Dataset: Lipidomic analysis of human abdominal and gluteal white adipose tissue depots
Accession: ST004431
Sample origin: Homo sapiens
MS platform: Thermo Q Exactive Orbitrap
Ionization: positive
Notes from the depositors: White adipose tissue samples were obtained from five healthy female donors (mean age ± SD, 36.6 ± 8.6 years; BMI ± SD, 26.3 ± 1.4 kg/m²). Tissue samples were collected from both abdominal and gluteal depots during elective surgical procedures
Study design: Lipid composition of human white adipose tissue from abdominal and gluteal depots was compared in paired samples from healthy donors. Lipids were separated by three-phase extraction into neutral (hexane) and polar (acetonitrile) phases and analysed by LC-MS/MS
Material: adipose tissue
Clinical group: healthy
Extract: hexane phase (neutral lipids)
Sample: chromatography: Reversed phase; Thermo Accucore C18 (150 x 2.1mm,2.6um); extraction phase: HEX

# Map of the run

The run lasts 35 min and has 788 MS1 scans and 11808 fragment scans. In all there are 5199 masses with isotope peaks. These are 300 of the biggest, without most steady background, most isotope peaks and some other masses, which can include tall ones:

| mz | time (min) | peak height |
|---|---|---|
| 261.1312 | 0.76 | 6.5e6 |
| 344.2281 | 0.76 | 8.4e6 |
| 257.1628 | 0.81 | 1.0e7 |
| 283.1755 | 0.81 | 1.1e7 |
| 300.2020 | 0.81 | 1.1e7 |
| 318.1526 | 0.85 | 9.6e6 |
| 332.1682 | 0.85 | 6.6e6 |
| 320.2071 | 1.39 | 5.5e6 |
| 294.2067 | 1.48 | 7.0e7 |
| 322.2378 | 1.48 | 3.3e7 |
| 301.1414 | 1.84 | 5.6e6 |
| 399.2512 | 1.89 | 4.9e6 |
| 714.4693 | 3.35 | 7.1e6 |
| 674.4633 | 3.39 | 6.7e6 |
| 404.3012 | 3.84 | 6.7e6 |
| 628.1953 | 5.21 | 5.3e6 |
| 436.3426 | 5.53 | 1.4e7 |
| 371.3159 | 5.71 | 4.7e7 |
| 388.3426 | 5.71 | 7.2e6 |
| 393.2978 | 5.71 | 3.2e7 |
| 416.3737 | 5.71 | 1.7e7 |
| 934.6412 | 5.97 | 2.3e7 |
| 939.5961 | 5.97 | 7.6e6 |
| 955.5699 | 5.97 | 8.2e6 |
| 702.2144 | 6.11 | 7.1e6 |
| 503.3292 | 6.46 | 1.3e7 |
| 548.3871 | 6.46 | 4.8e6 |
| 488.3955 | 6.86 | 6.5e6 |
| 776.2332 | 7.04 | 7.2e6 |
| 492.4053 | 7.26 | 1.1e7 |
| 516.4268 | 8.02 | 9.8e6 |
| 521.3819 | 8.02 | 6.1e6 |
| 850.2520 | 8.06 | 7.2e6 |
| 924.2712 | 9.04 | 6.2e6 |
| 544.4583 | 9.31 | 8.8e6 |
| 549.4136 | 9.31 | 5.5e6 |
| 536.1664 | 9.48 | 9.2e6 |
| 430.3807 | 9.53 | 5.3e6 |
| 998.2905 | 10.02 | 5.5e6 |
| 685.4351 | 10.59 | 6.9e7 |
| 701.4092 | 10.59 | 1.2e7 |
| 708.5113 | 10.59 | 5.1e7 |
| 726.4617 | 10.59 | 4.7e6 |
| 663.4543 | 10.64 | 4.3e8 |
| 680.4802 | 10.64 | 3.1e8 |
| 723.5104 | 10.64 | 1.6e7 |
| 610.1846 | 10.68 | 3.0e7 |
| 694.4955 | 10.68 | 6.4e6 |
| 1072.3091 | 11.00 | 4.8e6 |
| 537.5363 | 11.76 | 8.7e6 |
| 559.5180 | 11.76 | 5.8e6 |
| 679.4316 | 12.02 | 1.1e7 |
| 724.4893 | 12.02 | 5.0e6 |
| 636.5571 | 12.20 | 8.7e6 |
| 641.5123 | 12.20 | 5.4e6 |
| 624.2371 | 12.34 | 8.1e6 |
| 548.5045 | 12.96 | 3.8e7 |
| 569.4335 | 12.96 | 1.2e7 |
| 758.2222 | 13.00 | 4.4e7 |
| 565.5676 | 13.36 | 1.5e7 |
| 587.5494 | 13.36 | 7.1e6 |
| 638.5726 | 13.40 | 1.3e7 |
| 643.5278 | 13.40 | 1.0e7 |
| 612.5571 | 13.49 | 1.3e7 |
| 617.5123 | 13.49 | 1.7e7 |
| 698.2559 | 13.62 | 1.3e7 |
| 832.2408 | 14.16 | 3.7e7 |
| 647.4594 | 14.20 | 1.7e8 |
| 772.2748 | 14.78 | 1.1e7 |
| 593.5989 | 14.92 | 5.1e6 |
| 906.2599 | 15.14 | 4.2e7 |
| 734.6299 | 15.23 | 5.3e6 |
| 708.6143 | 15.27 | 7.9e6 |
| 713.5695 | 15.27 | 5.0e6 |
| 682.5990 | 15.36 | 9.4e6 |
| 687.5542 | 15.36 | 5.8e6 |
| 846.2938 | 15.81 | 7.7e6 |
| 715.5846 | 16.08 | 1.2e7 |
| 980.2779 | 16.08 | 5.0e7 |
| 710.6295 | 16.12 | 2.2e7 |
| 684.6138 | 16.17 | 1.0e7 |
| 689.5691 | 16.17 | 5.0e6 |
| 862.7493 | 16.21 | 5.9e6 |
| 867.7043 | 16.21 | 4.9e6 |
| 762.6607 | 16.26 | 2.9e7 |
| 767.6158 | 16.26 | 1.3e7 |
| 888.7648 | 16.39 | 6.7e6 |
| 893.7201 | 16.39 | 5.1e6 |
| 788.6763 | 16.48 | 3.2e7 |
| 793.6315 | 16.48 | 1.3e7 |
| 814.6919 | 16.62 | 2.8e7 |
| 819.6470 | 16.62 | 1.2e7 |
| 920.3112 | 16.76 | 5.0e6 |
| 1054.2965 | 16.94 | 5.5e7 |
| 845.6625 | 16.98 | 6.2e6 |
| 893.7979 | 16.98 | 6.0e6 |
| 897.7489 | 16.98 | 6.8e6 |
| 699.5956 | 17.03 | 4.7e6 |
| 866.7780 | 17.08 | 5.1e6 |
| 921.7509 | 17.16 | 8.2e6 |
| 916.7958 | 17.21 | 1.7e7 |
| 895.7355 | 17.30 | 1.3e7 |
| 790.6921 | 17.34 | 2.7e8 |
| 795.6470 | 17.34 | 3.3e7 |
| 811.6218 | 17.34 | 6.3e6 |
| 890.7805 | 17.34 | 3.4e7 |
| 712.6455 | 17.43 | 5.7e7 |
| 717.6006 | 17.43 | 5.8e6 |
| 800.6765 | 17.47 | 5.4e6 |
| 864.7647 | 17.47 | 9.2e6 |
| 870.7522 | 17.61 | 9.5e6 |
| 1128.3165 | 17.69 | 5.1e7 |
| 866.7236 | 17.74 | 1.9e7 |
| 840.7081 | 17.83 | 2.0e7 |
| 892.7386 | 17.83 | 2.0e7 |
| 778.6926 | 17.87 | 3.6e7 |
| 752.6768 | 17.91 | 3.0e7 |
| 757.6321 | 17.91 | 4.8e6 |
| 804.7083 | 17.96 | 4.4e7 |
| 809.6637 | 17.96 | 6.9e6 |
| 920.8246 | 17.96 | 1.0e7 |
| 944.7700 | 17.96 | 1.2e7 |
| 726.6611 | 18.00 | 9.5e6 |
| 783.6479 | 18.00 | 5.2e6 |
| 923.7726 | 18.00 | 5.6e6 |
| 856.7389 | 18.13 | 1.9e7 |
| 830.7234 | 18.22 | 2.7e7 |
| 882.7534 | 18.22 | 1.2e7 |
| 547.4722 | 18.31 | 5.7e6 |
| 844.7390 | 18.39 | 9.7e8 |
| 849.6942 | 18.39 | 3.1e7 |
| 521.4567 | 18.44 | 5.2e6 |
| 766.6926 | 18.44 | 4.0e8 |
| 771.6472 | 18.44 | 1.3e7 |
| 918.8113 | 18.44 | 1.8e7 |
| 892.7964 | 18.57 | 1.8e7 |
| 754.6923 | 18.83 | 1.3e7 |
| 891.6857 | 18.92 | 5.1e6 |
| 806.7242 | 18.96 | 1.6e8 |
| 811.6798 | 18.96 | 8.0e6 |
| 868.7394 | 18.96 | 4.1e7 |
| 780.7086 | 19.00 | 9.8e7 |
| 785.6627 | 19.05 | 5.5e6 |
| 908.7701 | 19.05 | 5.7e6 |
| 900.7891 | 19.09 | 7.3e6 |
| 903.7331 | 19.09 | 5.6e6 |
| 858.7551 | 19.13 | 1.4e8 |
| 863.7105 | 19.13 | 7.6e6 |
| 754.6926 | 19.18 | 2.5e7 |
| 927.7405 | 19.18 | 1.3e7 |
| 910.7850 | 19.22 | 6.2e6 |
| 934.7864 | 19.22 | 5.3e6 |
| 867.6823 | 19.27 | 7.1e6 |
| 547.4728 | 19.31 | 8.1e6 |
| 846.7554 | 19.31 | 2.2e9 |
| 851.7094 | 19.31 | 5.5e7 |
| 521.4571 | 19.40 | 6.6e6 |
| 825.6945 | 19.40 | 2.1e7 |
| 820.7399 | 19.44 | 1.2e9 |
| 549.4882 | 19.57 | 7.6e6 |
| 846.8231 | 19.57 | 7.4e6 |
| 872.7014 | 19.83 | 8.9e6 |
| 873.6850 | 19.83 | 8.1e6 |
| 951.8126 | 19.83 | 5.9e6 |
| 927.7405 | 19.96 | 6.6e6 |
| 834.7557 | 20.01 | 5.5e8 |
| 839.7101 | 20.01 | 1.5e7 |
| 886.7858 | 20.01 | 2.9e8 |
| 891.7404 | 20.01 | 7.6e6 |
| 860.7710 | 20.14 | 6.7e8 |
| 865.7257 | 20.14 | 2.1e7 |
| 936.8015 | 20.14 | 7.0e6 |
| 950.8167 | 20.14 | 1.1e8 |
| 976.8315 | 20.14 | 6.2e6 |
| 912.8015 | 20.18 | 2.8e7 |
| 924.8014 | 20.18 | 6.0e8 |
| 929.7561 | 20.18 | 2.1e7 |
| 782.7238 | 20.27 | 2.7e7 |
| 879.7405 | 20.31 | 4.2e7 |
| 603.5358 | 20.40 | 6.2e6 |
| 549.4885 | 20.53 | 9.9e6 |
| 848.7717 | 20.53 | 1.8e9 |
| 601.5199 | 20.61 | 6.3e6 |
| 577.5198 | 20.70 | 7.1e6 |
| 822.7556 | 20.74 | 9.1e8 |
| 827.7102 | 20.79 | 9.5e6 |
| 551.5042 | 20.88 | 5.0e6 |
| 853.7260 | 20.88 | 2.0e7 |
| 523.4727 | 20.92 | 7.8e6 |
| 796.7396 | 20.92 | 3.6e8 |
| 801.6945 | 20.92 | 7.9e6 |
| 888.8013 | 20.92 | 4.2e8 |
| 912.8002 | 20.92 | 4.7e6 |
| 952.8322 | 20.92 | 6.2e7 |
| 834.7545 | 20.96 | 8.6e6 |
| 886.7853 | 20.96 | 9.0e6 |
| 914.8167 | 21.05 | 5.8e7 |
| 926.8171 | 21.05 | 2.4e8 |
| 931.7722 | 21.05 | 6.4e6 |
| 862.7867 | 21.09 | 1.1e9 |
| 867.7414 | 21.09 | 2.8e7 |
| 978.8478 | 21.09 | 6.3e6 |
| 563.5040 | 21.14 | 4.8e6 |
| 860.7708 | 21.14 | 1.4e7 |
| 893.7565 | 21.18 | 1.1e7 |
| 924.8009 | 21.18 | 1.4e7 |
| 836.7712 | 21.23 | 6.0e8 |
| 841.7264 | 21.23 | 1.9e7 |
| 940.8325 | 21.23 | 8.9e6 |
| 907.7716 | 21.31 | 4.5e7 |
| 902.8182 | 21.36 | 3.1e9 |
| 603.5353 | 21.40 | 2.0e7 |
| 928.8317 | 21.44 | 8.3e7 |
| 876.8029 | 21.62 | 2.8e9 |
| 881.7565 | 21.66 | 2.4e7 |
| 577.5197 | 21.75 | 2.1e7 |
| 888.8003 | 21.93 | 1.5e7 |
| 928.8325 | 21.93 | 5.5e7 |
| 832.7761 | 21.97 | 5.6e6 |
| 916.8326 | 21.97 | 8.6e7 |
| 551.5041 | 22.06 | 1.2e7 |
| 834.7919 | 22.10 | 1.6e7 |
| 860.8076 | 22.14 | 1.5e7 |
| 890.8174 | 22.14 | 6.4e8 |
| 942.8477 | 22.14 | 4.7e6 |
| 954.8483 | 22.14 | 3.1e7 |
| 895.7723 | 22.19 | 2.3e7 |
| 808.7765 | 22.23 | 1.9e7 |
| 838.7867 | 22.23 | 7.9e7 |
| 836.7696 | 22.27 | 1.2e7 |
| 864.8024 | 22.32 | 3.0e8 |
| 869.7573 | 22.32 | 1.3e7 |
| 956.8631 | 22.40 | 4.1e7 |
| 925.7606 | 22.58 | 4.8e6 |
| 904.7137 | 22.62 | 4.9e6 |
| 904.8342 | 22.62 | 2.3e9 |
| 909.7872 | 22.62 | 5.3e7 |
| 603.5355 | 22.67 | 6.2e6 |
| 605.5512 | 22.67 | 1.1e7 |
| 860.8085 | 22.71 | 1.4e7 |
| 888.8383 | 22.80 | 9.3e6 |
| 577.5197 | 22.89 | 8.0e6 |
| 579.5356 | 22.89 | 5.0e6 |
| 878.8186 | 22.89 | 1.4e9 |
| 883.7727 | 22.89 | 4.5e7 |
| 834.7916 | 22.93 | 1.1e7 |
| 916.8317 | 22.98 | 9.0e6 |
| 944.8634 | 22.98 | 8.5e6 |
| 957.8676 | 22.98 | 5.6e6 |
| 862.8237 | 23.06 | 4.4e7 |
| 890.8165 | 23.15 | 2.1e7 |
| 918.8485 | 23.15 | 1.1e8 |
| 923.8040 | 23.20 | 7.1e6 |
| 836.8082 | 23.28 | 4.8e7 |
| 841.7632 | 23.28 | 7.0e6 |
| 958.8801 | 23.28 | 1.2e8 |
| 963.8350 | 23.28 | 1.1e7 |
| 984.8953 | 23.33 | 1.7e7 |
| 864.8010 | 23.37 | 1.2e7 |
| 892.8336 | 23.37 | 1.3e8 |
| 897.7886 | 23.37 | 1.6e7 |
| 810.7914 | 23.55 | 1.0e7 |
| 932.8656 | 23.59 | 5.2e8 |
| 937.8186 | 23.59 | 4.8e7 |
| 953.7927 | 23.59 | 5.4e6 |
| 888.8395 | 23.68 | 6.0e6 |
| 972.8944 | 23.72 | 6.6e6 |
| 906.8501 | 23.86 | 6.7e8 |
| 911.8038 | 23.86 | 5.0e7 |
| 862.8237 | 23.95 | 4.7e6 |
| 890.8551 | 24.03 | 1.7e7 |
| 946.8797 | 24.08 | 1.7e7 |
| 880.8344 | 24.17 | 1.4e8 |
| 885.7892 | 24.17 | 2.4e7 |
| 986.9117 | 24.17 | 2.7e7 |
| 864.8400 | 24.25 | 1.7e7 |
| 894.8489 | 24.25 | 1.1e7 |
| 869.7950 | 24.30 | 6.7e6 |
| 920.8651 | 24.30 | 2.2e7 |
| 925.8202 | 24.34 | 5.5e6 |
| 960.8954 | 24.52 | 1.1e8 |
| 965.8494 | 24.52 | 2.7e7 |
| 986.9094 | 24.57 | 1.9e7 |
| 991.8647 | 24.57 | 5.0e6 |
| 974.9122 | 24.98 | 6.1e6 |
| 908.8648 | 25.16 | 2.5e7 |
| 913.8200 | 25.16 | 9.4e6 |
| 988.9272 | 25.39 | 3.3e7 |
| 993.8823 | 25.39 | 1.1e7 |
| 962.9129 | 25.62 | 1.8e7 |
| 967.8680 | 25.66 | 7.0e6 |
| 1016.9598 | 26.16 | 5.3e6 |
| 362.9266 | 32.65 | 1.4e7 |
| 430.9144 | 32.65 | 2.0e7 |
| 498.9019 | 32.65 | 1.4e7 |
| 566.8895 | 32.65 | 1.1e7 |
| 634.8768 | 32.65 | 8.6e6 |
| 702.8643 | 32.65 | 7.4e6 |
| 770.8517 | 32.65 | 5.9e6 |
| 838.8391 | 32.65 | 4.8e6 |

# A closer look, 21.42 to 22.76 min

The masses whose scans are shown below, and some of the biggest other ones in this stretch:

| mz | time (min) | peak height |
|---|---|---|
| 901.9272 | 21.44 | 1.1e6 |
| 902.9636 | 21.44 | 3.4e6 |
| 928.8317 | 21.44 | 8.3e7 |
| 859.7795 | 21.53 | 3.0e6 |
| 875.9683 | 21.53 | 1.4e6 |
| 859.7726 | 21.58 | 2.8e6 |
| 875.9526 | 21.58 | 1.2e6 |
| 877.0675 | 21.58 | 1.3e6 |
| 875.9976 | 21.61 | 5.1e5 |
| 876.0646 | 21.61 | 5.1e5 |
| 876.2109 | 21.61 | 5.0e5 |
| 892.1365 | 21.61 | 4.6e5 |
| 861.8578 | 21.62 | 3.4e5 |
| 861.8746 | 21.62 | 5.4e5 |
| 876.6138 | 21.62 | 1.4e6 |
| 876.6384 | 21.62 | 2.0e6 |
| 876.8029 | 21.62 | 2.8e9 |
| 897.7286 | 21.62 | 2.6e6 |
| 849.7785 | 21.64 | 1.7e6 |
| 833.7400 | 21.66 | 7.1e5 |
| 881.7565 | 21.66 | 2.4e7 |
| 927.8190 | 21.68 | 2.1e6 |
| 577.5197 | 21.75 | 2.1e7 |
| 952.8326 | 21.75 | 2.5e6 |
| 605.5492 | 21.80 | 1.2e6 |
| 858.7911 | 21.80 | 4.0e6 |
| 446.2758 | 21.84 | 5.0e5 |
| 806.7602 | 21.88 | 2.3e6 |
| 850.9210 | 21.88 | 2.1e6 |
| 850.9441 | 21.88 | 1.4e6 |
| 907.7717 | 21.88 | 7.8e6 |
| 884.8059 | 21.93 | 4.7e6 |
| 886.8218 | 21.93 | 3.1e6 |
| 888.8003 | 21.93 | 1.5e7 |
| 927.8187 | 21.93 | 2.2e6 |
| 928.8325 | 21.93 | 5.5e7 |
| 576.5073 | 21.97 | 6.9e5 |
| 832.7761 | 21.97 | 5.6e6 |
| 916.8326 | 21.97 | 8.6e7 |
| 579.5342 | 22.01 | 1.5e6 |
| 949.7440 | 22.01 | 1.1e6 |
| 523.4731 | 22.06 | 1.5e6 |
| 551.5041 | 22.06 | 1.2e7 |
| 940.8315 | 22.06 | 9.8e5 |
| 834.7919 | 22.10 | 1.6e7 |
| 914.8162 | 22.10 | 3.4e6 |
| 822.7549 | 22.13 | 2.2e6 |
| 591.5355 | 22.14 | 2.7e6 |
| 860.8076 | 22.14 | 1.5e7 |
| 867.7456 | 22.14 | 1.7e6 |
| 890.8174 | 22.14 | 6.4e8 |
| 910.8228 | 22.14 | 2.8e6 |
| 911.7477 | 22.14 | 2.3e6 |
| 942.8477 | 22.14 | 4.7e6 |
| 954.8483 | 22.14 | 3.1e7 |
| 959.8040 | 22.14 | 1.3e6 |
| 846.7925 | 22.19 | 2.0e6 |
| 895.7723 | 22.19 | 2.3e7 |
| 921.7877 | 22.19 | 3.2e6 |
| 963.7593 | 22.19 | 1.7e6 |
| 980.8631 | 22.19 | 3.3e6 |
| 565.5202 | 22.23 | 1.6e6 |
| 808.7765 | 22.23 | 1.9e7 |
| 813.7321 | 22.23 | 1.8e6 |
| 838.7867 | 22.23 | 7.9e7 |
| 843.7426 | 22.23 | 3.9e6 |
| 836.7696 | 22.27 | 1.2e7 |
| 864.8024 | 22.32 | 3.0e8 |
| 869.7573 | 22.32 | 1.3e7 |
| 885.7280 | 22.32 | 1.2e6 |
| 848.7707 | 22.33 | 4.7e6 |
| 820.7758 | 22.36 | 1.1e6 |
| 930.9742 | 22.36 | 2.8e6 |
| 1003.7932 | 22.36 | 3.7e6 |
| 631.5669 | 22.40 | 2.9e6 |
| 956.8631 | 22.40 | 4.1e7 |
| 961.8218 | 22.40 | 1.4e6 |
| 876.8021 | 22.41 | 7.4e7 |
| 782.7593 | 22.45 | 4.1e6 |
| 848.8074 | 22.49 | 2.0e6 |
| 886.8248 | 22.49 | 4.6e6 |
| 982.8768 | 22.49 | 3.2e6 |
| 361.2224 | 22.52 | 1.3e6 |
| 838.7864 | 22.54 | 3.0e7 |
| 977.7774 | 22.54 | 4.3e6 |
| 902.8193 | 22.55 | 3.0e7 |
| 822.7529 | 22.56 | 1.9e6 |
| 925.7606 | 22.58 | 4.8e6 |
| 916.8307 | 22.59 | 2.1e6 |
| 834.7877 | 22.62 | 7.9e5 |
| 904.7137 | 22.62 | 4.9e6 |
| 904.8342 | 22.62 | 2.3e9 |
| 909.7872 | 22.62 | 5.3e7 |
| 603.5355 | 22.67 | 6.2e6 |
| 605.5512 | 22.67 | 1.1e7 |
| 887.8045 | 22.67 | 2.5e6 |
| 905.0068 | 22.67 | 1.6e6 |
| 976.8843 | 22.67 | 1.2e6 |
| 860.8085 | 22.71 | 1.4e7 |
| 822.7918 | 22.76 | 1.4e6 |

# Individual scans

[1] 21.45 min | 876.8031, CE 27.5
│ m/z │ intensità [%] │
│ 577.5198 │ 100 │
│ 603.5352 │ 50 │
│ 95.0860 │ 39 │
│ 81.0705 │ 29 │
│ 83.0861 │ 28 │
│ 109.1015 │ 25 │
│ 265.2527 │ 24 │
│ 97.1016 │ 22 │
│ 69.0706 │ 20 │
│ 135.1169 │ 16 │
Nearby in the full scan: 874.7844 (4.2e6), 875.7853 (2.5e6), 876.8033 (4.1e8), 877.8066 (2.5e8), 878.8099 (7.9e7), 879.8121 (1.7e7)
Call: Lipid: TG 52:2 (C55H102O6, [M+NH4]+). Sum composition; the individual chains are not resolved.
Assigned peaks:
- 69.0706 C5H9+
- 81.0705 C6H9+
- 83.0861 C6H11+
- 95.0860 C7H11+
- 97.1016 C7H13+
- 109.1015 C8H13+
- 577.5198 C37H69O4+
- 603.5352 C39H71O4+

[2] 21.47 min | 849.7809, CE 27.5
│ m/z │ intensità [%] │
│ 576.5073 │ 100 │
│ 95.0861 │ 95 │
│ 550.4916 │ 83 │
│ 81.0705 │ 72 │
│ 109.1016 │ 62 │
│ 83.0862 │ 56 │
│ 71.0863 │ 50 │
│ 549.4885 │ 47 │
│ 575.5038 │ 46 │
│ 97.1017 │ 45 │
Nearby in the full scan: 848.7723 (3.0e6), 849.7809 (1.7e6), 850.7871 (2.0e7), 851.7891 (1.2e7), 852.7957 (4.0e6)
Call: Small ions: 109.1016 C8H13+, 97.1017 C7H13+, 95.0861 C7H11+, 83.0862 C6H11+, 81.0705 C6H9+, 71.0863 C5H11+.

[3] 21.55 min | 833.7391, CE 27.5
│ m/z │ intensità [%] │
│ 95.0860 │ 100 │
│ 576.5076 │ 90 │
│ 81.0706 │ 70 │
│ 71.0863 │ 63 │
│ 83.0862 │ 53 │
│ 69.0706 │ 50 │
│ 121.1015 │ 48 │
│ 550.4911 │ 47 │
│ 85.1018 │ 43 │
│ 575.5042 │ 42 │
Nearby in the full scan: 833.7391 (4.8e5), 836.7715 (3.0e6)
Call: Small ions: 95.0860 C7H11+, 85.1018 C6H13+, 83.0862 C6H11+, 81.0706 C6H9+, 71.0863 C5H11+, 69.0706 C5H9+.

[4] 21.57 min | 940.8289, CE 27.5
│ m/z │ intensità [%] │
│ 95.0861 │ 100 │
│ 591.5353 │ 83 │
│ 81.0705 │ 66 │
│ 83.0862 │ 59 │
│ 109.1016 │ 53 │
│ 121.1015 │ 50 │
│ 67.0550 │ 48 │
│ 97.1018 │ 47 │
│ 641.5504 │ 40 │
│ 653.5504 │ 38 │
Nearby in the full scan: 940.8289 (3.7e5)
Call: Likely formula C60H106O6 ([M+NH4]+, ion C60H110NO6+). (p = 0.94).
Assigned peaks:
- 67.0550 C5H7+
- 81.0705 C6H9+
- 83.0862 C6H11+
- 95.0861 C7H11+
- 97.1018 C7H13+
- 109.1016 C8H13+
- 591.5353 C38H71O4+

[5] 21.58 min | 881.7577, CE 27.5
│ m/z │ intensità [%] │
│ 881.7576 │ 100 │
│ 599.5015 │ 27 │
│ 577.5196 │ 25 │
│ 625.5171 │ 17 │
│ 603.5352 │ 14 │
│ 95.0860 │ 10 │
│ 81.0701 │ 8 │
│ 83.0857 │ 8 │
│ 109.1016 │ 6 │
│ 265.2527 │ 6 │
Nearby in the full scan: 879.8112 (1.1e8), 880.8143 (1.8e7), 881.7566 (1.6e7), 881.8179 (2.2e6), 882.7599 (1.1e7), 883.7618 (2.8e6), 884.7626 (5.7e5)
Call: Comes out with scan 1, and together they fit one molecule, C55H102O6, as [M+NH4]+ there and [M+Na]+ here. The ion is then C55H102NaO6+.
Assigned peaks:
- 81.0701 C6H9+
- 83.0857 C6H11+
- 95.0860 C7H11+
- 109.1016 C8H13+
- 599.5015 C37H68NaO4+
- 625.5171 C39H70NaO4+
- 881.7576 C55H102NaO6+ precursor

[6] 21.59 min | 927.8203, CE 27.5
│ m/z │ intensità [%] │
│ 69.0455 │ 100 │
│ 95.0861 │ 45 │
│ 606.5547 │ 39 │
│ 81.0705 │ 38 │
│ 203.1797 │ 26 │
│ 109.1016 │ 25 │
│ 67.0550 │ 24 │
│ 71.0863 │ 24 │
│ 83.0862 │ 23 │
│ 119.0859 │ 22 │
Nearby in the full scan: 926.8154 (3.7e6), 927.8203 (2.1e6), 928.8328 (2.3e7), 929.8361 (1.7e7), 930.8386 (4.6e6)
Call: Ion formula C59H108NO6+; adduct and structure open. The selected precursor is its M+1 isotope peak. (p = 0.98)

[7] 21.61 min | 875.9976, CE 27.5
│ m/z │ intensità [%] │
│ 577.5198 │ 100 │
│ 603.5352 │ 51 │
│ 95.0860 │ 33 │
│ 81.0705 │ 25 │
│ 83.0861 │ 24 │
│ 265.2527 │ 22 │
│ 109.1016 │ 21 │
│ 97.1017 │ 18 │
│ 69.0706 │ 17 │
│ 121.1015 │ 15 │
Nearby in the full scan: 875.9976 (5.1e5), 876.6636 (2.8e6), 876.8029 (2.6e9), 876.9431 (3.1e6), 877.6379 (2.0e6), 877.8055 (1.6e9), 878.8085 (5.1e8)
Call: Small ions: 109.1016 C8H13+, 97.1017 C7H13+, 95.0860 C7H11+, 83.0861 C6H11+, 81.0705 C6H9+, 69.0706 C5H9+. The spectrum may be mixed.

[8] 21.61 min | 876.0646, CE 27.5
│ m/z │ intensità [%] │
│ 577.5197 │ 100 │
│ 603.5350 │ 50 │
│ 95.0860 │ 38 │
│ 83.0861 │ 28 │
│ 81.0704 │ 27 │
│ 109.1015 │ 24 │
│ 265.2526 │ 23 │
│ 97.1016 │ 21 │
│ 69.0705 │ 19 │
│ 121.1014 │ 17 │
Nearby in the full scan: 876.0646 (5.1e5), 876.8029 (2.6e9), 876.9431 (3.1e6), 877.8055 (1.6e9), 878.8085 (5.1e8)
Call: Small ions: 109.1015 C8H13+, 97.1016 C7H13+, 95.0860 C7H11+, 83.0861 C6H11+, 81.0704 C6H9+, 69.0705 C5H9+. The spectrum may be mixed.

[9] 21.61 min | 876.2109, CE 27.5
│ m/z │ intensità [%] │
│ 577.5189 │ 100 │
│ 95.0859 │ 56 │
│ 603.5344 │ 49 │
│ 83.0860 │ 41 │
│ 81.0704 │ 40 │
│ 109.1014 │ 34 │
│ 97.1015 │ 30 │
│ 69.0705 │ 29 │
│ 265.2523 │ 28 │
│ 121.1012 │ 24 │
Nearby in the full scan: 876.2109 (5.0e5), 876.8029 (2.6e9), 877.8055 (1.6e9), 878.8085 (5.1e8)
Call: Small ions: 109.1014 C8H13+, 97.1015 C7H13+, 95.0859 C7H11+, 83.0860 C6H11+, 81.0704 C6H9+, 69.0705 C5H9+. The spectrum may be mixed.

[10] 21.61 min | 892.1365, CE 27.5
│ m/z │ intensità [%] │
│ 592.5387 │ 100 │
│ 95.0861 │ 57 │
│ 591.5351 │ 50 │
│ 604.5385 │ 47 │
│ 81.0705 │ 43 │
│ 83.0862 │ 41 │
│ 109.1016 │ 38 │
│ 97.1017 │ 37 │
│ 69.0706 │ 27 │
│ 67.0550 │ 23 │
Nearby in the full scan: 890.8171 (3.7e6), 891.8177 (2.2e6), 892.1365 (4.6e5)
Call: Small ions: 109.1016 C8H13+, 97.1017 C7H13+, 95.0861 C7H11+, 83.0862 C6H11+, 81.0705 C6H9+, 69.0706 C5H9+, 67.0550 C5H7+. The spectrum may be mixed.

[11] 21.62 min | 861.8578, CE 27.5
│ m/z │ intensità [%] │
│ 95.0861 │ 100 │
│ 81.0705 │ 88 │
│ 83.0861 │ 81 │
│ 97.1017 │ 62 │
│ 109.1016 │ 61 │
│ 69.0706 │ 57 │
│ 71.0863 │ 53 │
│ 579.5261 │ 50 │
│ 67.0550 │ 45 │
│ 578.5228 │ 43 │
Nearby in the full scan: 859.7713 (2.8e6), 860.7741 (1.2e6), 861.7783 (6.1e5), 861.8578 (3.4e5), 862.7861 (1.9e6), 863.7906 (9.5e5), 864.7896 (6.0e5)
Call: Small ions: 109.1016 C8H13+, 97.1017 C7H13+, 95.0861 C7H11+, 83.0861 C6H11+, 81.0705 C6H9+, 71.0863 C5H11+, 69.0706 C5H9+, 67.0550 C5H7+. The spectrum may be mixed.

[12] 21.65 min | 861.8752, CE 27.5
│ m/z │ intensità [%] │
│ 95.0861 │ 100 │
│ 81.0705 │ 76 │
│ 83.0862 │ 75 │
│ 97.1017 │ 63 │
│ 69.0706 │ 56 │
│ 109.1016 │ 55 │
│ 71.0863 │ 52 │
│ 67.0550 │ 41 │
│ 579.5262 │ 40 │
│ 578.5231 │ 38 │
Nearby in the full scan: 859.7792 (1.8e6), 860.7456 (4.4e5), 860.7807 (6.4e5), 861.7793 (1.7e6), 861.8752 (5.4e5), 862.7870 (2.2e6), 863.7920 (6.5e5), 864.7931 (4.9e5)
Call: Small ions: 109.1016 C8H13+, 97.1017 C7H13+, 95.0861 C7H11+, 83.0862 C6H11+, 81.0705 C6H9+, 71.0863 C5H11+, 69.0706 C5H9+, 67.0550 C5H7+. The spectrum may be mixed.

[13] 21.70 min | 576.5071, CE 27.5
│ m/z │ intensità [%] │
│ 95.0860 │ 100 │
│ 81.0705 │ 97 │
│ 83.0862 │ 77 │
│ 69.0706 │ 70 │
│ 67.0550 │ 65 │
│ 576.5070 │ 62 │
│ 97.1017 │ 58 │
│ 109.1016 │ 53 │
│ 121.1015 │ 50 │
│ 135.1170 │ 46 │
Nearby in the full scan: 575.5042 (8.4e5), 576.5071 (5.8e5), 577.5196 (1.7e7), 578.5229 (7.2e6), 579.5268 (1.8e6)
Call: Small ions: 109.1016 C8H13+, 97.1017 C7H13+, 95.0860 C7H11+, 83.0862 C6H11+, 81.0705 C6H9+, 69.0706 C5H9+, 67.0550 C5H7+.

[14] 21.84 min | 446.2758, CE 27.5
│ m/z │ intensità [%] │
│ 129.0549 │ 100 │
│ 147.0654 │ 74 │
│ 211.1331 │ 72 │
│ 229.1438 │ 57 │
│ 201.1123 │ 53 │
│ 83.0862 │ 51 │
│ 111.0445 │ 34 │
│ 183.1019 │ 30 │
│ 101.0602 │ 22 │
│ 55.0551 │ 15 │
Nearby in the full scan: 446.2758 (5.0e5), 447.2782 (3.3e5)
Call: Small ions: 129.0549 C6H9O3+, 111.0445 C6H7O2+, 101.0602 C5H9O2+, 83.0862 C6H11+.

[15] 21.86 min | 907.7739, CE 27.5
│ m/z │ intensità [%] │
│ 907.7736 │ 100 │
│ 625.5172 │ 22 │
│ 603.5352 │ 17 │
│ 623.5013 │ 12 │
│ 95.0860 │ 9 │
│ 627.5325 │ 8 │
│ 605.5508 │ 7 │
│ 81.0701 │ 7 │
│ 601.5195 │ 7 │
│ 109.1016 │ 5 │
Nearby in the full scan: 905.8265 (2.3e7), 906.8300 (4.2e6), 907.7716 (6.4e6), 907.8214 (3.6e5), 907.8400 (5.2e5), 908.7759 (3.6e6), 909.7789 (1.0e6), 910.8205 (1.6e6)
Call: Best ion formula, uncertain: C57H104NaO6+.
Assigned peaks:
- 81.0701 C6H9+
- 95.0860 C7H11+
- 109.1016 C8H13+
- 625.5172 C39H70NaO4+
- 907.7736 C57H104NaO6+ precursor

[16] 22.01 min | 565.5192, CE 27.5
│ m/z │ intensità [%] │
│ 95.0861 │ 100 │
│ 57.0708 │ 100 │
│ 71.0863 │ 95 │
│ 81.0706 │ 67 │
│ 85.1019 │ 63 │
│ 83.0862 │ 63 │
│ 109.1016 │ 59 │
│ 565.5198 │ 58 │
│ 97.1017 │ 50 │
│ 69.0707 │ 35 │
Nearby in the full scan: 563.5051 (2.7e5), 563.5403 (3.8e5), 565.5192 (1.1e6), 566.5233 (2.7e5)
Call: Ion formula C36H69O4+; adduct and structure open. (p = 0.93).
Assigned peaks:
- 57.0708 C4H9+
- 69.0707 C5H9+
- 71.0863 C5H11+
- 81.0706 C6H9+
- 83.0862 C6H11+
- 85.1019 C6H13+
- 95.0861 C7H11+
- 97.1017 C7H13+
- 109.1016 C8H13+
- 565.5198 C36H69O4+ precursor

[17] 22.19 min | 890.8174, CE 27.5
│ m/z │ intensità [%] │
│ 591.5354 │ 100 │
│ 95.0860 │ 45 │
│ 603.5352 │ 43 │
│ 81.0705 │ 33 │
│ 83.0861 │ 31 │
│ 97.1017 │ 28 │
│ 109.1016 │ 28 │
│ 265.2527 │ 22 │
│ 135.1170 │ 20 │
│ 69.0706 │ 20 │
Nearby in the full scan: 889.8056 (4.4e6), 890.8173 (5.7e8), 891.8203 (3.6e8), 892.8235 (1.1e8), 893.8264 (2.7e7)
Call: triacylglycerol; TG 53:2; C56H104O6; [M+NH4]+.
Assigned peaks:
- 69.0706 C5H9+
- 81.0705 C6H9+
- 83.0861 C6H11+
- 95.0860 C7H11+
- 97.1017 C7H13+
- 109.1016 C8H13+
- 591.5354 C38H71O4+
- 603.5352 C39H71O4+

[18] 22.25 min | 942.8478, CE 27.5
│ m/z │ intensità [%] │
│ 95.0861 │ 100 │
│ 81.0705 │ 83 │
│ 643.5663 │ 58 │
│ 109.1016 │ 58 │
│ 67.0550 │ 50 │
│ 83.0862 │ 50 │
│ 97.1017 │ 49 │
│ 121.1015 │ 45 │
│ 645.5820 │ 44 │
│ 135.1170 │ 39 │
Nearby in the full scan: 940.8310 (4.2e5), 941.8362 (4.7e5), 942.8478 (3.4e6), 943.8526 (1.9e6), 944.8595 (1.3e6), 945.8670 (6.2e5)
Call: triacylglycerol; TG 57:4; C60H108O6; [M+NH4]+.
Assigned peaks:
- 67.0550 C5H7+
- 81.0705 C6H9+
- 83.0862 C6H11+
- 95.0861 C7H11+
- 97.1017 C7H13+
- 109.1016 C8H13+

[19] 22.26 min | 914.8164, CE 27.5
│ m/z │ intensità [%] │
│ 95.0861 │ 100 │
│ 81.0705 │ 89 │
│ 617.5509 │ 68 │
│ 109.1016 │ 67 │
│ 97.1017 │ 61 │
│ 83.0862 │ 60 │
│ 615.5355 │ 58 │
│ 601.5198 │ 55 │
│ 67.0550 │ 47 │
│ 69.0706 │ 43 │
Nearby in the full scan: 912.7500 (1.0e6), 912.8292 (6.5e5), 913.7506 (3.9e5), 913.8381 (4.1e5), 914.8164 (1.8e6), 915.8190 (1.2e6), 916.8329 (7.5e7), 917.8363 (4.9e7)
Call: Lipid: TG 55:4 (C58H104O6, [M+NH4]+).
Assigned peaks:
- 67.0550 C5H7+
- 69.0706 C5H9+
- 81.0705 C6H9+
- 83.0862 C6H11+
- 95.0861 C7H11+
- 97.1017 C7H13+
- 109.1016 C8H13+
- 601.5198 C39H69O4+
- 615.5355 C40H71O4+
- 617.5509 C40H73O4+

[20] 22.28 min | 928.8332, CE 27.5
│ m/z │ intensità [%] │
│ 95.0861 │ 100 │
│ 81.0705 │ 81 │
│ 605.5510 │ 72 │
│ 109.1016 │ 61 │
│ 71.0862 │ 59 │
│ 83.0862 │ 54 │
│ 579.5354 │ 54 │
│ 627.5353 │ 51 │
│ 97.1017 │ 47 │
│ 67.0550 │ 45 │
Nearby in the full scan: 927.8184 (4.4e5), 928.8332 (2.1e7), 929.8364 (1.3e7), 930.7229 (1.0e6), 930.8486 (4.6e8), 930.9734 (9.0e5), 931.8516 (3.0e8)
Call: [M+NH4]+ of TG 56:4, C59H106O6 (rule-based lipid annotation).
Assigned peaks:
- 67.0550 C5H7+
- 71.0862 C5H11+
- 81.0705 C6H9+
- 83.0862 C6H11+
- 95.0861 C7H11+
- 97.1017 C7H13+
- 109.1016 C8H13+
- 579.5354 C37H71O4+
- 605.5510 C39H73O4+
- 627.5353 C41H71O4+

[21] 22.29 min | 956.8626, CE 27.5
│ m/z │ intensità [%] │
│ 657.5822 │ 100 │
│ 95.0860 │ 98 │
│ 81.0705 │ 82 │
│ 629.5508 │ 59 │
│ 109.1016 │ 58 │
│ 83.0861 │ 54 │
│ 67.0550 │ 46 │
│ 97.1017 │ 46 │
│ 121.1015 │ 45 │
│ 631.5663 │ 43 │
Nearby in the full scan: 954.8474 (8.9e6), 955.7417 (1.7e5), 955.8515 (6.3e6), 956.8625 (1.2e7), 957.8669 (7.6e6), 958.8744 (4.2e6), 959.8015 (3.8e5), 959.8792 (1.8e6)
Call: Lipid: TG 58:4 (C61H110O6, [M+NH4]+).
Assigned peaks:
- 67.0550 C5H7+
- 81.0705 C6H9+
- 83.0861 C6H11+
- 95.0860 C7H11+
- 97.1017 C7H13+
- 109.1016 C8H13+
- 629.5508 C41H73O4+
- 657.5822 C43H77O4+

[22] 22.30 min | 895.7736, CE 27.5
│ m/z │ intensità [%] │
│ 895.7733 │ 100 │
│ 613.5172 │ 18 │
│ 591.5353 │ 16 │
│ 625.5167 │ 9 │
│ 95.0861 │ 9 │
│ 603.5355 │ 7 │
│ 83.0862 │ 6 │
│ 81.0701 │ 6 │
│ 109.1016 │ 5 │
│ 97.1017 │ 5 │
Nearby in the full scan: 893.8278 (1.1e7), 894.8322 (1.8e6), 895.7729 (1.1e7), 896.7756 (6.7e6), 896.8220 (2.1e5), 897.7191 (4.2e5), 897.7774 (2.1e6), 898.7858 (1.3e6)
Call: Elutes with scan 17, and the two masses fit one molecule, C56H104O6, as [M+NH4]+ there and [M+Na]+ here. So this ion is probably C56H104NaO6+.
Assigned peaks:
- 81.0701 C6H9+
- 83.0862 C6H11+
- 95.0861 C7H11+
- 97.1017 C7H13+
- 109.1016 C8H13+
- 613.5172 C38H70NaO4+
- 895.7733 C56H104NaO6+ precursor

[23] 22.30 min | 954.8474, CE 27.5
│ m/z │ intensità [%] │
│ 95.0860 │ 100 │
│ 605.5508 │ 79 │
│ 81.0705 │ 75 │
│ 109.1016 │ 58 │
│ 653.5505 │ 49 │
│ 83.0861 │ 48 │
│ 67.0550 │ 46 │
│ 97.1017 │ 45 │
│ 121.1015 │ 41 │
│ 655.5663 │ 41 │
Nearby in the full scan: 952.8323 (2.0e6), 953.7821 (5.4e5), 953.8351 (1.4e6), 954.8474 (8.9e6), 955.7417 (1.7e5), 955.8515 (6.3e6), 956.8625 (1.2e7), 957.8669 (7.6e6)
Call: Lipid: TG 58:5 (C61H108O6, [M+NH4]+).
Assigned peaks:
- 67.0550 C5H7+
- 81.0705 C6H9+
- 83.0861 C6H11+
- 95.0860 C7H11+
- 97.1017 C7H13+
- 109.1016 C8H13+
- 605.5508 C39H73O4+

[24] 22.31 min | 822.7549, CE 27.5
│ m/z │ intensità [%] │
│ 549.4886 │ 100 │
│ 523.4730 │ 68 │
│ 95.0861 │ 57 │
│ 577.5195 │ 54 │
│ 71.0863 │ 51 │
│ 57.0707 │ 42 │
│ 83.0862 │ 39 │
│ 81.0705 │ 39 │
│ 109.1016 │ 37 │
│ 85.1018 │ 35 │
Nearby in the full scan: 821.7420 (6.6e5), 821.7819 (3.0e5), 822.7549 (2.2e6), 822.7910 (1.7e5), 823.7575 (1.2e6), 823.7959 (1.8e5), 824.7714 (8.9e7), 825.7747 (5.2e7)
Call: triacylglycerol; TG 48:1; C51H96O6; [M+NH4]+. Only the total of carbons and double bonds is known.
Assigned peaks:
- 57.0707 C4H9+
- 71.0863 C5H11+
- 81.0705 C6H9+
- 83.0862 C6H11+
- 85.1018 C6H13+
- 95.0861 C7H11+
- 109.1016 C8H13+
- 523.4730 C33H63O4+
- 549.4886 C35H65O4+
- 577.5195 C37H69O4+

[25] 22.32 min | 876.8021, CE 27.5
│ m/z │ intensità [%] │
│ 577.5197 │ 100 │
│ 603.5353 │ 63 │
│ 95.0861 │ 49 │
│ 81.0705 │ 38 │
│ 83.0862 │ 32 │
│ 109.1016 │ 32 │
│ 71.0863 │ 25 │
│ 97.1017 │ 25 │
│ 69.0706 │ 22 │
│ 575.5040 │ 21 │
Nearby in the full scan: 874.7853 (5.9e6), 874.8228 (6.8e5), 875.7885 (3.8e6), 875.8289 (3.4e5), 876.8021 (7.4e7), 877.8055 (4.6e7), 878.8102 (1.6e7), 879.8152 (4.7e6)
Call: Lipid: TG 52:2 (C55H102O6, [M+NH4]+).
Assigned peaks:
- 69.0706 C5H9+
- 71.0863 C5H11+
- 81.0705 C6H9+
- 83.0862 C6H11+
- 95.0861 C7H11+
- 97.1017 C7H13+
- 109.1016 C8H13+
- 575.5040 C37H67O4+
- 577.5197 C37H69O4+
- 603.5353 C39H71O4+

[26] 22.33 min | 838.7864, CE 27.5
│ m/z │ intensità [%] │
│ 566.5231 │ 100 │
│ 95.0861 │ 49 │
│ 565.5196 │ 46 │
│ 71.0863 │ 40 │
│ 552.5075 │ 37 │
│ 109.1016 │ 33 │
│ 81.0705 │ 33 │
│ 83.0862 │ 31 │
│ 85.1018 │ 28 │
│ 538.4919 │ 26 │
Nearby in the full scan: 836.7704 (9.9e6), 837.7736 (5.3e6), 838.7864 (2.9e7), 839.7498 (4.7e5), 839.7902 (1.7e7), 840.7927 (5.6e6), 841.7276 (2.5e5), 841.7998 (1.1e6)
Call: triacylglycerol; TG 49:0; C52H100O6; [M+NH4]+.
Assigned peaks:
- 71.0863 C5H11+
- 81.0705 C6H9+
- 83.0862 C6H11+
- 85.1018 C6H13+
- 95.0861 C7H11+
- 109.1016 C8H13+
- 565.5196 C36H69O4+

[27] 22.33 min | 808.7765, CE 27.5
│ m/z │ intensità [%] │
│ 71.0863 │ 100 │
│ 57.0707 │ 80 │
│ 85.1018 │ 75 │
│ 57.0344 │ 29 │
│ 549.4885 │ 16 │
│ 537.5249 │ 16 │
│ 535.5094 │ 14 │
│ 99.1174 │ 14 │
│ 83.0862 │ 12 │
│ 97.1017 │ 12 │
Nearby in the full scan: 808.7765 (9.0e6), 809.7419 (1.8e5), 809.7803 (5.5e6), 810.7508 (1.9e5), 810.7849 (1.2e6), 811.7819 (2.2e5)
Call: Likely formula C51H98O5 ([M+NH4]+, ion C51H102NO5+). (p = 0.98).
Assigned peaks:
- 57.0344 C3H5O+
- 57.0707 C4H9+
- 71.0863 C5H11+
- 83.0862 C6H11+
- 85.1018 C6H13+
- 97.1017 C7H13+
- 99.1174 C7H15+
- 535.5094 C35H67O3+
- 537.5249 C35H69O3+

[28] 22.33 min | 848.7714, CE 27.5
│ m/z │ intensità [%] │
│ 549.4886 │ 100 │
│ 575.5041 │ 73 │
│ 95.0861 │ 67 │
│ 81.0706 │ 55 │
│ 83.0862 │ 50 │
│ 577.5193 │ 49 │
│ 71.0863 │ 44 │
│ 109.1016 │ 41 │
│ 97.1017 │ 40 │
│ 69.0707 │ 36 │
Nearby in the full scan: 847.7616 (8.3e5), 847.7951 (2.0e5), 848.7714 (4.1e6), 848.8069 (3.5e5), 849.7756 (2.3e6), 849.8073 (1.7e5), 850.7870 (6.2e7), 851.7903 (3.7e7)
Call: triacylglycerol; TG 50:2; C53H98O6; [M+NH4]+.
Assigned peaks:
- 69.0707 C5H9+
- 71.0863 C5H11+
- 81.0706 C6H9+
- 83.0862 C6H11+
- 95.0861 C7H11+
- 97.1017 C7H13+
- 109.1016 C8H13+
- 549.4886 C35H65O4+
- 575.5041 C37H67O4+

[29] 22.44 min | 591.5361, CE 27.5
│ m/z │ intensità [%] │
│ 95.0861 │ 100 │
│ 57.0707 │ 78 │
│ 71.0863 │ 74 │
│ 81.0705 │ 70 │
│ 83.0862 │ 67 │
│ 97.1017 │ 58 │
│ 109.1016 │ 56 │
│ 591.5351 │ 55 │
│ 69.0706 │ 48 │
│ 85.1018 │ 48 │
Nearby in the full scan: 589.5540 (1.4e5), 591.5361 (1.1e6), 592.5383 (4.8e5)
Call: This mass peaks at the same time as that of scan 17, whose fragments include this mass, so it may be a piece formed before the scan. Going by this scan only: Likely formula C38H72O5 ([M+H-H2O]+, ion C38H71O4+). (p = 0.96).
Assigned peaks:
- 57.0707 C4H9+
- 69.0706 C5H9+
- 71.0863 C5H11+
- 81.0705 C6H9+
- 83.0862 C6H11+
- 85.1018 C6H13+
- 95.0861 C7H11+
- 97.1017 C7H13+
- 109.1016 C8H13+
- 591.5351 C38H71O4+ precursor

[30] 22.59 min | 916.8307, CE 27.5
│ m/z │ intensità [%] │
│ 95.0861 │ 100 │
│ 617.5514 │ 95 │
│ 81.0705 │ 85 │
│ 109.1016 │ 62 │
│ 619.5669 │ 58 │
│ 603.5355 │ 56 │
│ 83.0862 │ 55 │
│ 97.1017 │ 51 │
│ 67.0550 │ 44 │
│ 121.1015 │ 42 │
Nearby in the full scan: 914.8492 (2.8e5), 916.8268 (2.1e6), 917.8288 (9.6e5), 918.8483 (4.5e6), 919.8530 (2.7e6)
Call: [M+NH4]+ of TG 55:3, C58H106O6 (rule-based lipid annotation).
Assigned peaks:
- 67.0550 C5H7+
- 81.0705 C6H9+
- 83.0862 C6H11+
- 95.0861 C7H11+
- 97.1017 C7H13+
- 109.1016 C8H13+
- 603.5355 C39H71O4+
- 617.5514 C40H73O4+
- 619.5669 C40H75O4+

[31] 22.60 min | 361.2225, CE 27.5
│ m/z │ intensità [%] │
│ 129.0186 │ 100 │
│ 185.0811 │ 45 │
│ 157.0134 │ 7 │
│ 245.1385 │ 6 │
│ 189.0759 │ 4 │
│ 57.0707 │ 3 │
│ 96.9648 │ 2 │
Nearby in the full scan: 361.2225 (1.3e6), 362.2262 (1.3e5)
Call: Tributyl citrate, C18H32O7, [M+H]+, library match (level 2). SMILES CCCCOC(=O)CC(O)(CC(=O)OCCCC)C(=O)OCCCC.
Assigned peaks:
- 57.0707 C4H9+ from *CCCC
- 129.0186 C5H5O4+
- 157.0134 C6H5O5+
- 185.0811 C9H13O4+ (C9H20O3 lost)

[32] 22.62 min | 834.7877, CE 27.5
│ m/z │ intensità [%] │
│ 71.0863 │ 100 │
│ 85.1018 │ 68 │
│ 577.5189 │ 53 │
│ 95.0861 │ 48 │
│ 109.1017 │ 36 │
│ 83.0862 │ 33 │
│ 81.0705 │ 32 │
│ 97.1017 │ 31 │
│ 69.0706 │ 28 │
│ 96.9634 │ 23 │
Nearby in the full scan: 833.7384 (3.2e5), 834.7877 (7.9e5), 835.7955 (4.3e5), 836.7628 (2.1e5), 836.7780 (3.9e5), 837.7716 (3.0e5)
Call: Likely formula C53H100O5 ([M+NH4]+, ion C53H104NO5+). (p = 0.94).
Assigned peaks:
- 69.0706 C5H9+
- 71.0863 C5H11+
- 81.0705 C6H9+
- 83.0862 C6H11+
- 85.1018 C6H13+
- 95.0861 C7H11+
- 97.1017 C7H13+
- 109.1017 C8H13+

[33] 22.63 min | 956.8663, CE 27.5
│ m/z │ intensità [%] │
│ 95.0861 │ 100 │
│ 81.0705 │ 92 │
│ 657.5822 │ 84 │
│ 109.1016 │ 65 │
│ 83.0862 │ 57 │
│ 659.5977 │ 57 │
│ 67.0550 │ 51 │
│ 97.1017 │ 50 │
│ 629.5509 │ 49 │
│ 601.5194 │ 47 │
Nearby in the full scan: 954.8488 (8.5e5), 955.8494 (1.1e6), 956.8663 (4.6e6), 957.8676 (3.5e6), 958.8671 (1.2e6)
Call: Level 3: TG 58:4 | C61H110O6 | [M+NH4]+.
Assigned peaks:
- 67.0550 C5H7+
- 81.0705 C6H9+
- 83.0862 C6H11+
- 95.0861 C7H11+
- 97.1017 C7H13+
- 109.1016 C8H13+
- 601.5194 C39H69O4+
- 629.5509 C41H73O4+
- 657.5822 C43H77O4+

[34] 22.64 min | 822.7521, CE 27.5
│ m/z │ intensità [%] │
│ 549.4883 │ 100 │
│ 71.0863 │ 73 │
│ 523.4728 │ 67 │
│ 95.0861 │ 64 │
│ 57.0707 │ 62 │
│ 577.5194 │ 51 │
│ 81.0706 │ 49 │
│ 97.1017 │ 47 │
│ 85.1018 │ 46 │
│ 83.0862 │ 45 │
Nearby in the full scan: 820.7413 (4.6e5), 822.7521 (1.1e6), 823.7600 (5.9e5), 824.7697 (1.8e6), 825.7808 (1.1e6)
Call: [M+NH4]+ of TG 48:1, C51H96O6 (rule-based lipid annotation). Sum composition; the individual chains are not resolved.
Assigned peaks:
- 57.0707 C4H9+
- 71.0863 C5H11+
- 81.0706 C6H9+
- 83.0862 C6H11+
- 85.1018 C6H13+
- 95.0861 C7H11+
- 97.1017 C7H13+
- 523.4728 C33H63O4+
- 549.4883 C35H65O4+
- 577.5194 C37H69O4+

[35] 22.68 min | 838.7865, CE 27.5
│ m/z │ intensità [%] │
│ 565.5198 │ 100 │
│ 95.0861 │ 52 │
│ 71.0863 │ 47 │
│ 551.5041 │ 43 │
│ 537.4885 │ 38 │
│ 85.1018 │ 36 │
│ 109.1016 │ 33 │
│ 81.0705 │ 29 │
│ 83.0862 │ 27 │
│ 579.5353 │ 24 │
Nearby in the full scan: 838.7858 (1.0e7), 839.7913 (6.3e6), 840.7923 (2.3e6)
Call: Lipid: TG 49:0 (C52H100O6, [M+NH4]+).
Assigned peaks:
- 71.0863 C5H11+
- 81.0705 C6H9+
- 83.0862 C6H11+
- 85.1018 C6H13+
- 95.0861 C7H11+
- 109.1016 C8H13+
- 537.4885 C34H65O4+
- 551.5041 C35H67O4+
- 565.5198 C36H69O4+
- 579.5353 C37H71O4+

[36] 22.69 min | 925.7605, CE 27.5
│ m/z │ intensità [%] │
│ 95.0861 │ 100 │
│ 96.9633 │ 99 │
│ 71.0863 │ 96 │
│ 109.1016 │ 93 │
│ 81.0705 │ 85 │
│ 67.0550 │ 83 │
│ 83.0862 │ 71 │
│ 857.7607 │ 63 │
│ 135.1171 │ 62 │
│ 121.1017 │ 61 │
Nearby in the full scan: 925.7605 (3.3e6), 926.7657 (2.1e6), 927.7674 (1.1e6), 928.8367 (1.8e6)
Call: Best ion formula, uncertain: C57H106KO6+.
Assigned peaks:
- 67.0550 C5H7+
- 71.0863 C5H11+
- 81.0705 C6H9+
- 83.0862 C6H11+
- 95.0861 C7H11+
- 109.1016 C8H13+
- 857.7607 C55H101O6+ (C2H5K lost)

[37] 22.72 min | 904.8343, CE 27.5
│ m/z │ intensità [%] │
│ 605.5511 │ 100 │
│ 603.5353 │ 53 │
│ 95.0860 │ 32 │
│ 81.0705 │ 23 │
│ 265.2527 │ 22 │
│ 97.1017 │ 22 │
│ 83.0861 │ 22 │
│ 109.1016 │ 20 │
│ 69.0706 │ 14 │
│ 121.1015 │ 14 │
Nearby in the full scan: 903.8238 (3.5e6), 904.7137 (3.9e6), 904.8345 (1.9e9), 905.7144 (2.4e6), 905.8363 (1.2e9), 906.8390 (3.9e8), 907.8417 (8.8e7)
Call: Appears at about the same time as scan 36, and the two masses fit one molecule, C57H106O6, as [M+K]+ there and [M+NH4]+ here. [M+NH4]+ of TG 54:2, C57H106O6 (rule-based lipid annotation).
Assigned peaks:
- 69.0706 C5H9+
- 81.0705 C6H9+
- 83.0861 C6H11+
- 95.0860 C7H11+
- 97.1017 C7H13+
- 109.1016 C8H13+
- 603.5353 C39H71O4+
- 605.5511 C39H73O4+

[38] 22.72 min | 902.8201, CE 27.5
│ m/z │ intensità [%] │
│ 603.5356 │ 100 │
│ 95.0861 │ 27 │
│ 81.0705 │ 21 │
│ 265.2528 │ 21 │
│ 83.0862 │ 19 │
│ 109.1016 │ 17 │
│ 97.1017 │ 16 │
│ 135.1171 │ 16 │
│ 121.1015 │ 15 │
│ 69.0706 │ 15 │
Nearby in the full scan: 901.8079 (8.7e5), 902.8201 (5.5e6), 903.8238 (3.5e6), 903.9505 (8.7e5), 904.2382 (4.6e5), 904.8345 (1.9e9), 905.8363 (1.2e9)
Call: triacylglycerol; TG 54:3; C57H104O6; [M+NH4]+.
Assigned peaks:
- 69.0706 C5H9+
- 81.0705 C6H9+
- 83.0862 C6H11+
- 95.0861 C7H11+
- 97.1017 C7H13+
- 109.1016 C8H13+
- 265.2528 C18H33O+
- 603.5356 C39H71O4+

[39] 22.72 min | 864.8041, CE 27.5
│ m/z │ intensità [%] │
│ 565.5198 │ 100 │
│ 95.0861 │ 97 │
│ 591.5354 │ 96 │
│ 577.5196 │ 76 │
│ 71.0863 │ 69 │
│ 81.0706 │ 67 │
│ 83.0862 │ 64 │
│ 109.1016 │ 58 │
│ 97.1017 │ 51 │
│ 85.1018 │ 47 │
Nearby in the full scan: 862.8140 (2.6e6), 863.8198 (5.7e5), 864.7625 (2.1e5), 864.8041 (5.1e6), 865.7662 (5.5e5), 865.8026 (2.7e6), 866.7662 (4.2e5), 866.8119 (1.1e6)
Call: [M+NH4]+ of TG 51:1, C54H102O6 (rule-based lipid annotation).
Assigned peaks:
- 71.0863 C5H11+
- 81.0706 C6H9+
- 83.0862 C6H11+
- 85.1018 C6H13+
- 95.0861 C7H11+
- 97.1017 C7H13+
- 109.1016 C8H13+
- 565.5198 C36H69O4+
- 577.5196 C37H69O4+
- 591.5354 C38H71O4+

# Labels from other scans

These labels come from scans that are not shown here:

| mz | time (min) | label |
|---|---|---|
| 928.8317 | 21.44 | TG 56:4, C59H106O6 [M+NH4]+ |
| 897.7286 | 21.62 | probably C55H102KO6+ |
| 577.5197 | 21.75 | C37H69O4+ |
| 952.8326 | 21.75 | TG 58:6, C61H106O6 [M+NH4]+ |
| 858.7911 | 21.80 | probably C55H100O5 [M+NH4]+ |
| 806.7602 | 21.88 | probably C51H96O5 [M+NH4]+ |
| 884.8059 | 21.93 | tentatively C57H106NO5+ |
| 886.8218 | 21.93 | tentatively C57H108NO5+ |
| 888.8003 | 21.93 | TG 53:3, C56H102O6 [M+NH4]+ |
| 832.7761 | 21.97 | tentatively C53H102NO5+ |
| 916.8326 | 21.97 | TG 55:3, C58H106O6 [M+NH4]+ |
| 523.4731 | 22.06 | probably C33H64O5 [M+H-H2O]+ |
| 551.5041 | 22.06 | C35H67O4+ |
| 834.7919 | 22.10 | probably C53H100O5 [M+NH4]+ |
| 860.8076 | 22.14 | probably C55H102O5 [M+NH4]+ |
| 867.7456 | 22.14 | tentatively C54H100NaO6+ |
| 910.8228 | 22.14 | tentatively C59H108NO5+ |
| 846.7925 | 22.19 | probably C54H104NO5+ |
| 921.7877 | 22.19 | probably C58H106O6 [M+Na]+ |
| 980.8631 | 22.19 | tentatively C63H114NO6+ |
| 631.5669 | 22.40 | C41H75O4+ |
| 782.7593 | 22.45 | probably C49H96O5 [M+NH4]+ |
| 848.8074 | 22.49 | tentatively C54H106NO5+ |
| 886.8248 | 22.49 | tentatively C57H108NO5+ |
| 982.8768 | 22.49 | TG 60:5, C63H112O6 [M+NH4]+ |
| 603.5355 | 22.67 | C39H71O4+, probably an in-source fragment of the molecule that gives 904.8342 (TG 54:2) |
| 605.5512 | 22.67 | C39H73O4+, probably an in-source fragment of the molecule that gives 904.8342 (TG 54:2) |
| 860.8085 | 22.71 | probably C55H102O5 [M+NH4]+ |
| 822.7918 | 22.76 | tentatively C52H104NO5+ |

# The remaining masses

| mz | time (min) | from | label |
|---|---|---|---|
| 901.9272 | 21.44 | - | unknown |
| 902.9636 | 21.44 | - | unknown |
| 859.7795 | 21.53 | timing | probably [M+H]+ of the molecule that gives 876.8029 (TG 52:2) |
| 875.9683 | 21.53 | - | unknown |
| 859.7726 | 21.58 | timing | probably [M+H]+ of the molecule that gives 897.7286 (C55H102O6) |
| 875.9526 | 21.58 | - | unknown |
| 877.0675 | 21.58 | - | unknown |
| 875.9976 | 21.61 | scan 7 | unknown |
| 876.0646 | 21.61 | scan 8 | unknown |
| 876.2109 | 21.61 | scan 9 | unknown |
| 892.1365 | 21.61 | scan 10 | unknown |
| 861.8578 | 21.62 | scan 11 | unknown |
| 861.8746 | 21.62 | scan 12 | unknown |
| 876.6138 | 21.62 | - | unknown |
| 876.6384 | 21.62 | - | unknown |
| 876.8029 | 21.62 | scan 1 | TG 52:2, C55H102O6 [M+NH4]+ |
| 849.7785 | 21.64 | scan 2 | unknown |
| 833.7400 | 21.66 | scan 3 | unknown |
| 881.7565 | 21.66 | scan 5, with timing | probably [M+Na]+ of the molecule that gives 876.8029 (TG 52:2) |
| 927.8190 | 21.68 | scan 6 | perhaps an isotope peak of C59H108NO6+ |
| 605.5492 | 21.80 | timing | probably an in-source fragment of the molecule that gives 907.7717 (tentatively C57H104NaO6+) |
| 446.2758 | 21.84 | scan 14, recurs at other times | unknown (perhaps background, or a peak's tail) |
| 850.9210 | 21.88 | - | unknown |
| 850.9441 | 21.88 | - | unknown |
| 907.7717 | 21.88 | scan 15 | tentatively C57H104NaO6+ |
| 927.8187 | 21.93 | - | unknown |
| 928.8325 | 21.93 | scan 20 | TG 56:4, C59H106O6 [M+NH4]+ |
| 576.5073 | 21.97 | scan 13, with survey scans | probably an isotope peak of 575.5042 |
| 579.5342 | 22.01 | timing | probably an in-source fragment of the molecule that gives 928.8325 (TG 56:4) |
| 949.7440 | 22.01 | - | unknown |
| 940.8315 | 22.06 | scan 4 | probably C60H106O6 [M+NH4]+ |
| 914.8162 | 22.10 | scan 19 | TG 55:4, C58H104O6 [M+NH4]+ |
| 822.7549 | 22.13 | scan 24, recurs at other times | TG 48:1, C51H96O6 [M+NH4]+ (perhaps background, or a peak's tail) |
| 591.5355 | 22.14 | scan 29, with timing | C38H71O4+, probably an in-source fragment of the molecule that gives 890.8174 (TG 53:2) |
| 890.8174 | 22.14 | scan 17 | TG 53:2, C56H104O6 [M+NH4]+ |
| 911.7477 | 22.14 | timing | probably [M+K]+ of the molecule that gives 890.8174 (TG 53:2) |
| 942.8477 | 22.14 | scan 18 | TG 57:4, C60H108O6 [M+NH4]+ |
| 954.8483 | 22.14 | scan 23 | TG 58:5, C61H108O6 [M+NH4]+ |
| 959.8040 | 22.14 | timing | probably [M+Na]+ of the molecule that gives 954.8483 (TG 58:5) |
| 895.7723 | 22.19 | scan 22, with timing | probably [M+Na]+ of the molecule that gives 890.8174 (TG 53:2) |
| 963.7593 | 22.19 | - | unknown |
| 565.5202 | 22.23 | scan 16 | C36H69O4+ |
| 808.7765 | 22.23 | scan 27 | probably C51H98O5 [M+NH4]+ |
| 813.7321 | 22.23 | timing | probably [M+Na]+ of the molecule that gives 808.7765 (C51H98O5) |
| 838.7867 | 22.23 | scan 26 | TG 49:0, C52H100O6 [M+NH4]+ |
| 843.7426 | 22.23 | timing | probably [M+Na]+ of the molecule that gives 838.7867 (TG 49:0) |
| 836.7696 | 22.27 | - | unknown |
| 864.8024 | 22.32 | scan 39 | TG 51:1, C54H102O6 [M+NH4]+ |
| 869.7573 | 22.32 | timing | probably [M+Na]+ of the molecule that gives 864.8024 (TG 51:1) |
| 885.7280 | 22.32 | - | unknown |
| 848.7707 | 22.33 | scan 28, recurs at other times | TG 50:2, C53H98O6 [M+NH4]+ (perhaps background, or a peak's tail) |
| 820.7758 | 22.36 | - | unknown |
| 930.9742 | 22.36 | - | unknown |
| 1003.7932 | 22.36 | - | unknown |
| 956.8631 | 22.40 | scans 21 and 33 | TG 58:4, C61H110O6 [M+NH4]+ |
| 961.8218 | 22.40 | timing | probably [M+Na]+ of the molecule that gives 956.8631 (TG 58:4) |
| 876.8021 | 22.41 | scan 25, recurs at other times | TG 52:2, C55H102O6 [M+NH4]+ (perhaps background, or a peak's tail) |
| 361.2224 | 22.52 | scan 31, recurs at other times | putatively Tributyl citrate, C18H32O7 [M+H]+, usually a lab contaminant (perhaps background, or a peak's tail) |
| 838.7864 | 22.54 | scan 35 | TG 49:0, C52H100O6 [M+NH4]+ |
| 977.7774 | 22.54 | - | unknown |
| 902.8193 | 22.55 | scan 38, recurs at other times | TG 54:3, C57H104O6 [M+NH4]+ (perhaps background, or a peak's tail) |
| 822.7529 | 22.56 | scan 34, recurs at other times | TG 48:1, C51H96O6 [M+NH4]+ (perhaps background, or a peak's tail) |
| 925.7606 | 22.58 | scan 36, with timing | probably [M+K]+ of the molecule that gives 904.8342 (TG 54:2) |
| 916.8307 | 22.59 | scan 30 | TG 55:3, C58H106O6 [M+NH4]+ |
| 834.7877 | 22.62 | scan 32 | probably C53H100O5 [M+NH4]+ |
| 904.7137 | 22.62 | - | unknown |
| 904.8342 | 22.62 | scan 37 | TG 54:2, C57H106O6 [M+NH4]+ |
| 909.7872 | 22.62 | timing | probably [M+Na]+ of the molecule that gives 904.8342 (TG 54:2) |
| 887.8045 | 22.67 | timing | probably [M+H]+ of the molecule that gives 904.8342 (TG 54:2) |
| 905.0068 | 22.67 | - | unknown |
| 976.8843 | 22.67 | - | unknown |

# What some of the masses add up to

- At 21.62 min, 3 masses probably come from one molecule, TG 52:2 (C55H102O6): 876.8029 [M+NH4]+, 859.7795 [M+H]+ and 881.7565 [M+Na]+.
- At 21.62 min, 2 masses probably come from one molecule, C55H102O6: 897.7286 [M+K]+ and 859.7726 [M+H]+.
- At 21.93 min, 2 masses probably come from one molecule, TG 56:4 (C59H106O6): 928.8325 [M+NH4]+ and 579.5342 fragment.
- At 22.14 min, 4 masses probably come from one molecule, TG 53:2 (C56H104O6): 890.8174 [M+NH4]+, 895.7723 [M+Na]+, 911.7477 [M+K]+ and 591.5355 fragment.
- At 22.14 min, 2 masses probably come from one molecule, TG 58:5 (C61H108O6): 954.8483 [M+NH4]+ and 959.8040 [M+Na]+.
- At 22.23 min, 2 masses probably come from one molecule, TG 49:0 (C52H100O6): 838.7867 [M+NH4]+ and 843.7426 [M+Na]+.
- At 22.23 min, 2 masses probably come from one molecule, C51H98O5: 808.7765 [M+NH4]+ and 813.7321 [M+Na]+.
- At 22.32 min, 2 masses probably come from one molecule, TG 51:1 (C54H102O6): 864.8024 [M+NH4]+ and 869.7573 [M+Na]+.
- At 22.40 min, 2 masses probably come from one molecule, TG 58:4 (C61H110O6): 956.8631 [M+NH4]+ and 961.8218 [M+Na]+.
- At 22.62 min, 6 masses probably come from one molecule, TG 54:2 (C57H106O6): 904.8342 [M+NH4]+, 887.8045 [M+H]+, 909.7872 [M+Na]+, 925.7606 [M+K]+, 603.5355 fragment and 605.5512 fragment.